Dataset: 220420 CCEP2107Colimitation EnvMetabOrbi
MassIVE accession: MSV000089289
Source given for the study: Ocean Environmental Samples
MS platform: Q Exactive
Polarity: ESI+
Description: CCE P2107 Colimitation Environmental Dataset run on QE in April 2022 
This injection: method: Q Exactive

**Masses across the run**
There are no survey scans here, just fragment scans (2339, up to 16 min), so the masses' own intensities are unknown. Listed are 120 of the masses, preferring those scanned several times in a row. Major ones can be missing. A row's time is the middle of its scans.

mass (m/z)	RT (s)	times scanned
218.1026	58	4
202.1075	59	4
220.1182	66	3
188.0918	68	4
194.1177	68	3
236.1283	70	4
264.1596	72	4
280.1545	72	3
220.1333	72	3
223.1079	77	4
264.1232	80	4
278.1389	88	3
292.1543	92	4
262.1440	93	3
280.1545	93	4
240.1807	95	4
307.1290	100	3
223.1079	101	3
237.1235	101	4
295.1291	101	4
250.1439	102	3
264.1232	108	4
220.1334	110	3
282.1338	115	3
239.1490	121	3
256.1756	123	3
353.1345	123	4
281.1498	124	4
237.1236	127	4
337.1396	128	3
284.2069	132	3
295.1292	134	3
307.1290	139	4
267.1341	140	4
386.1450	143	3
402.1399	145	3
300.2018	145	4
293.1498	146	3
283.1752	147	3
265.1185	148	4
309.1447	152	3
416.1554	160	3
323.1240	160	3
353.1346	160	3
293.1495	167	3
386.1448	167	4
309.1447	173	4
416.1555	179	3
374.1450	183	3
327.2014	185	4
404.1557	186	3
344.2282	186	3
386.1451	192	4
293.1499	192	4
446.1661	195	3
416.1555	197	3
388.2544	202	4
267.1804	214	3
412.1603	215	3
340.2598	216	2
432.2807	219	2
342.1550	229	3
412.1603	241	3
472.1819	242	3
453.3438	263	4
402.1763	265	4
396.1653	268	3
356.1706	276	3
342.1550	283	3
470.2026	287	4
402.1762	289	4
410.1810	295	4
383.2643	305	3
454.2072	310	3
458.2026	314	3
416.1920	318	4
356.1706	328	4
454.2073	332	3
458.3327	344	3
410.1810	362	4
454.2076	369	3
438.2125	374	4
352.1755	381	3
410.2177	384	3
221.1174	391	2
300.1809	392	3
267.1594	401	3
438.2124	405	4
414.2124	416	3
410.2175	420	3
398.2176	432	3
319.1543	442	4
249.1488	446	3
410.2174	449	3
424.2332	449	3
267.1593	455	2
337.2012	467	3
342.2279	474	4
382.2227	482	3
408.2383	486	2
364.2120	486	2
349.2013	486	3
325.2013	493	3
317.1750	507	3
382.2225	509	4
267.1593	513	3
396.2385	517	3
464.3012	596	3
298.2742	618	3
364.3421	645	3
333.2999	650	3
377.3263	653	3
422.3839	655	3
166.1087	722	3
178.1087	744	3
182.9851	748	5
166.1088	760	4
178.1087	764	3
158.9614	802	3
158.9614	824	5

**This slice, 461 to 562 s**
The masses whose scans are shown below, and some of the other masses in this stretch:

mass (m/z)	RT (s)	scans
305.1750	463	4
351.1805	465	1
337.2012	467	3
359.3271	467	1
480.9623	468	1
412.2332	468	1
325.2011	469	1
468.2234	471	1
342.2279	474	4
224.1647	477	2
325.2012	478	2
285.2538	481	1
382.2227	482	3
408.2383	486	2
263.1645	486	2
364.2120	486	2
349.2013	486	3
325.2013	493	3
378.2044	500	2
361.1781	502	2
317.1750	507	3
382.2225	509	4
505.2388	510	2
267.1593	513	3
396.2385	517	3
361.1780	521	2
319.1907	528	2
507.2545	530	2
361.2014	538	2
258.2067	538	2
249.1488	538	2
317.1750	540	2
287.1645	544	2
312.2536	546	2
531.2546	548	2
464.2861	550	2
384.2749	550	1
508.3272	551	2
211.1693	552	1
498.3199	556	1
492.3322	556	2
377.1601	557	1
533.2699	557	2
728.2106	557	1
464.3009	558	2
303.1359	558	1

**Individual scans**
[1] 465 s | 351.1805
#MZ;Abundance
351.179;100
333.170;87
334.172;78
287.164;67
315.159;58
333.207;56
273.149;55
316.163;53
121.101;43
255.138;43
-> Ion C19H27O6+, likely [M+H]+ of C19H26O6; structure open.
Peaks: m/z 121.101 C9H13+ | m/z 255.138 C17H19O2+ | m/z 273.149 C17H21O3+ loss of C2H6O3 | m/z 287.164 C18H23O3+ loss of CH2O2 + H2O | m/z 315.159 C19H23O4+ loss of 2 H2O | m/z 333.170 C19H25O5+ loss of H2O | m/z 351.179 C19H27O6+ (precursor)

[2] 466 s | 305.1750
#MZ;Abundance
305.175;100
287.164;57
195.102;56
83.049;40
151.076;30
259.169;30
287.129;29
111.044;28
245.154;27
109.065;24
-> The ion is C18H25O4+.
Peaks: m/z 83.049 C5H7O+ | m/z 109.065 C7H9O+ loss of C11H16O3 | m/z 111.044 C6H7O2+ loss of C12H18O2 | m/z 151.076 C9H11O2+ loss of C9H14O2 | m/z 195.102 C11H15O3+ loss of C7H10O | m/z 245.154 C16H21O2+ loss of C2H4O2 | m/z 259.169 C17H23O2+ loss of CH2O2 | m/z 287.164 C18H23O3+ loss of H2O | m/z 305.175 C18H25O4+ (precursor)

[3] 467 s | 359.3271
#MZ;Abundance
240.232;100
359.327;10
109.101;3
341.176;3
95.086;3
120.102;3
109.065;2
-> [M]+ of C20H43N2O3; a weak lead is CCCCCCCCCCCC(=O)NCCC[N+](C)(C)CC(O)CO or something close to it.
Peaks: m/z 240.232 C15H30NO+ loss of C5H13NO2 | m/z 359.327 C20H43N2O3+ (precursor)

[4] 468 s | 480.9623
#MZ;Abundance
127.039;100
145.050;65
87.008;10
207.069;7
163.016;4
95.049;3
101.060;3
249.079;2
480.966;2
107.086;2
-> By mass alone: 145.050 C6H9O4+, 127.039 C6H7O3+, 87.008 C3H3O3+. Formula: undetermined. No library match.

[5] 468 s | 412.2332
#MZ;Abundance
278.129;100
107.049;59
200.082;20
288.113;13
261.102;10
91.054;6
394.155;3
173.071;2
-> The ion is C21H34NO7+. This scan alone may not settle the call.

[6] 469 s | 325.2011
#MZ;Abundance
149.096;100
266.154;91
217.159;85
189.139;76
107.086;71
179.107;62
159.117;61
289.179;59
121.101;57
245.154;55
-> Ion C18H29O5+, likely [M+H]+ of C18H28O5; structure open.
Peaks: m/z 107.086 C8H11+ | m/z 121.101 C9H13+ | m/z 149.096 C10H13O+ loss of C8H16O4 | m/z 159.117 C12H15+ loss of C6H14O5 | m/z 179.107 C11H15O2+ loss of C7H14O3 | m/z 217.159 C15H21O+ loss of C3H8O4 | m/z 245.154 C16H21O2+ | m/z 289.179 C18H25O3+ loss of 2 H2O

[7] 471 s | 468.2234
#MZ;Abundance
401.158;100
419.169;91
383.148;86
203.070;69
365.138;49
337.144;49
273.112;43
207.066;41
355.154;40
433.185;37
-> Ion C23H34NO9+, likely [M+NH4]+ of C23H30O9; structure open.
Peaks: m/z 203.070 C12H11O3+ | m/z 207.066 C11H11O4+ | m/z 273.112 C16H17O4+ loss of C7H17NO5 | m/z 337.144 C21H21O4+ | m/z 355.154 C21H23O5+ | m/z 365.138 C22H21O5+ | m/z 383.148 C22H23O6+ | m/z 433.185 C23H29O8+ loss of H2O + NH3

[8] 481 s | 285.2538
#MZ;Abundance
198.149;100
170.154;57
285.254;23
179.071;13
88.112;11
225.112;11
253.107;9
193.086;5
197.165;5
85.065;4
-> Ion C16H33N2O2+, likely [M+H]+ of C16H32N2O2; structure open.
Peaks: m/z 85.065 C5H9O+ | m/z 88.112 C5H14N+ loss of C11H19NO2 | m/z 170.154 C10H20NO+ loss of C6H13NO | m/z 197.165 C11H21N2O+ loss of C5H12O | m/z 198.149 C11H20NO2+ loss of C5H13N | m/z 285.254 C16H33N2O2+ (precursor)

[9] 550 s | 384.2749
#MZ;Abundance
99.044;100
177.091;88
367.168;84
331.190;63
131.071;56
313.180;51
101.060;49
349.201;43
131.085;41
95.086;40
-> Ion C21H38NO5+, likely [M+NH4]+ of C21H34O5; structure open.
Peaks: m/z 95.086 C7H11+ | m/z 99.044 C5H7O2+ | m/z 101.060 C5H9O2+ | m/z 131.071 C6H11O3+ | m/z 131.085 C10H11+ | m/z 177.091 C11H13O2+

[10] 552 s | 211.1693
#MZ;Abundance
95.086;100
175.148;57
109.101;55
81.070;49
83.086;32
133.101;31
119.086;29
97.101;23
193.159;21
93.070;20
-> Likely the lipid FA 13:1;O (C13H24O3, [M+H-H2O]+).
Peaks: m/z 81.070 C6H9+ loss of C7H14O2 | m/z 83.086 C6H11+ loss of C7H12O2 | m/z 93.070 C7H9+ loss of C6H14O2 | m/z 95.086 C7H11+ loss of C6H12O2 | m/z 97.101 C7H13+ loss of C6H10O2 | m/z 109.101 C8H13+ loss of C5H10O2 | m/z 133.101 C10H13+ | m/z 175.148 C13H19+ loss of 2 H2O | m/z 193.159 C13H21O+ loss of H2O

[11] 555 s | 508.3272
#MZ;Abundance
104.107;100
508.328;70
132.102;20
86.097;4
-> Likely CCC=CCC=CCC=CCC=CCC=CCC(=O)OCC(O)COC(OCC[N+](C)(C)C)C(=O)[O-] or a close isomer (C28H45NO7, [M+H]+).
Peaks: m/z 86.097 C5H12N+ | m/z 104.107 C5H14NO+ | m/z 132.102 C6H14NO2+ | m/z 508.328 C28H46NO7+ (precursor)

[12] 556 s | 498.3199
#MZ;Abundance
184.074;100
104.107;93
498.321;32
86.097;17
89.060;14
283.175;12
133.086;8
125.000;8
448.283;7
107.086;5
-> Tentatively the lipid LPC 15:0;O (C23H48NO8P, [M+H]+).
Peaks: m/z 86.097 C5H12N+ | m/z 89.060 C4H9O2+ | m/z 104.107 C5H14NO+ | m/z 107.086 C8H11+ | m/z 125.000 C2H6O4P+ | m/z 133.086 C6H13O3+ | m/z 184.074 C5H15NO4P+ | m/z 448.283 C22H43NO6P+ | m/z 498.321 C23H49NO8P+ (precursor)

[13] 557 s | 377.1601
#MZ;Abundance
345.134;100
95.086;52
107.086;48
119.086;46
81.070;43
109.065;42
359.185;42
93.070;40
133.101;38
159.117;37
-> Ion C20H25O7+, likely [M+H]+ of C20H24O7; structure open.
Peaks: m/z 81.070 C6H9+ | m/z 93.070 C7H9+ | m/z 95.086 C7H11+ | m/z 107.086 C8H11+ | m/z 109.065 C7H9O+ | m/z 119.086 C9H11+ | m/z 133.101 C10H13+ | m/z 159.117 C12H15+ | m/z 345.134 C19H21O6+ loss of CH4O

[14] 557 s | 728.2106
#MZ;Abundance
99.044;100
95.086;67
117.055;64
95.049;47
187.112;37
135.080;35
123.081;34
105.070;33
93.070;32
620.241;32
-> By mass alone: 135.080 C9H11O+, 123.081 C8H11O+, 117.055 C5H9O3+, 105.070 C8H9+, 99.044 C5H7O2+, 95.086 C7H11+, 95.049 C6H7O+, 93.070 C7H9+. Ranked ion formulas (unconfirmed): C46H34NO6S+, score 0.13. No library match.

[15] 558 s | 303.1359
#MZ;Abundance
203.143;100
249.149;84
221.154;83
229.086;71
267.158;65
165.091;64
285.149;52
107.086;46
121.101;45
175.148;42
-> Precursor loses HCl to 267.158. By mass alone: 165.091 C10H13O2+, 121.101 C9H13+, 107.086 C8H11+. Formula: undetermined. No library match.

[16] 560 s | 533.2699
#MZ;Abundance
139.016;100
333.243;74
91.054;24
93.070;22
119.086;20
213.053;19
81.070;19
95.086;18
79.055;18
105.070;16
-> By mass alone: 119.086 C9H11+, 105.070 C8H9+, 95.086 C7H11+, 93.070 C7H9+, 91.054 C7H7+, 81.070 C6H9+, 79.055 C6H7+. Ranked ion formulas (unconfirmed): C26H46O7PS+, score 0.10. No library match.

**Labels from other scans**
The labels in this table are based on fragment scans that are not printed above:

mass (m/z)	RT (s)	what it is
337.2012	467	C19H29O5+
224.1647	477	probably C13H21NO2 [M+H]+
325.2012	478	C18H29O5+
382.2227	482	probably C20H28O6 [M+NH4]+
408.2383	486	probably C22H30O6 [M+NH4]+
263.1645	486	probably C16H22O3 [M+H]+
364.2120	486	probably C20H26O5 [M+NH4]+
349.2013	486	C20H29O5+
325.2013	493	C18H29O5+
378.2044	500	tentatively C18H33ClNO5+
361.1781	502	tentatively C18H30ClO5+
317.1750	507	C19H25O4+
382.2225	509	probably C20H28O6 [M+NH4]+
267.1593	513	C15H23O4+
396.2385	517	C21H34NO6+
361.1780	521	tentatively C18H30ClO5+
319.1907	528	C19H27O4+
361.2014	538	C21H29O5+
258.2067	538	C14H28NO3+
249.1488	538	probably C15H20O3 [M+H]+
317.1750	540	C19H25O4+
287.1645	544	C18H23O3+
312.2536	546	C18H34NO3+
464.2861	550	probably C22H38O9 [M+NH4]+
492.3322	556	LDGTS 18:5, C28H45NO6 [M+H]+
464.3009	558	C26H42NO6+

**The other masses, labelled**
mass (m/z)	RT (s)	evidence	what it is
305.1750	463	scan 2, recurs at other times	C18H25O4+ (perhaps background, or a peak's tail)
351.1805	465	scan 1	probably C19H26O6 [M+H]+
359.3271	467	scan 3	tentatively CCCCCCCCCCCC(=O)NCCC[N+](C)(C)CC(O)CO or an isomer, C20H43N2O3 [M]+, usually a lab contaminant
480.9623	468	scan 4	unknown
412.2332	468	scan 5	probably C21H34NO7+
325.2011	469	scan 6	probably C18H28O5 [M+H]+
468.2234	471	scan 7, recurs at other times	probably C23H30O9 [M+NH4]+ (perhaps background, or a peak's tail)
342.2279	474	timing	probably [M+NH4]+ of the molecule that gives 325.2011 (C18H28O5)
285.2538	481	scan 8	probably C16H32N2O2 [M+H]+
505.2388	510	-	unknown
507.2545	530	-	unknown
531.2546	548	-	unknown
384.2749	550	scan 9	probably C21H34O5 [M+NH4]+
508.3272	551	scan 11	likely CCC=CCC=CCC=CCC=CCC=CCC(=O)OCC(O)COC(OCC[N+](C)(C)C)C(=O)[O-] or an isomer, C28H45NO7 [M+H]+
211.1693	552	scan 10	likely FA 13:1;O, C13H24O3 [M+H-H2O]+
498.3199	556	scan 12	tentatively LPC 15:0;O, C23H48NO8P [M+H]+
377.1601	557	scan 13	probably C20H24O7 [M+H]+
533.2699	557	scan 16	unknown
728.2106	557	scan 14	unknown
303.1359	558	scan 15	unknown

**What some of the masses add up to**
- At 469 s, 2 masses probably come from one molecule, C18H28O5: 325.2011 [M+H]+ and 342.2279 [M+NH4]+.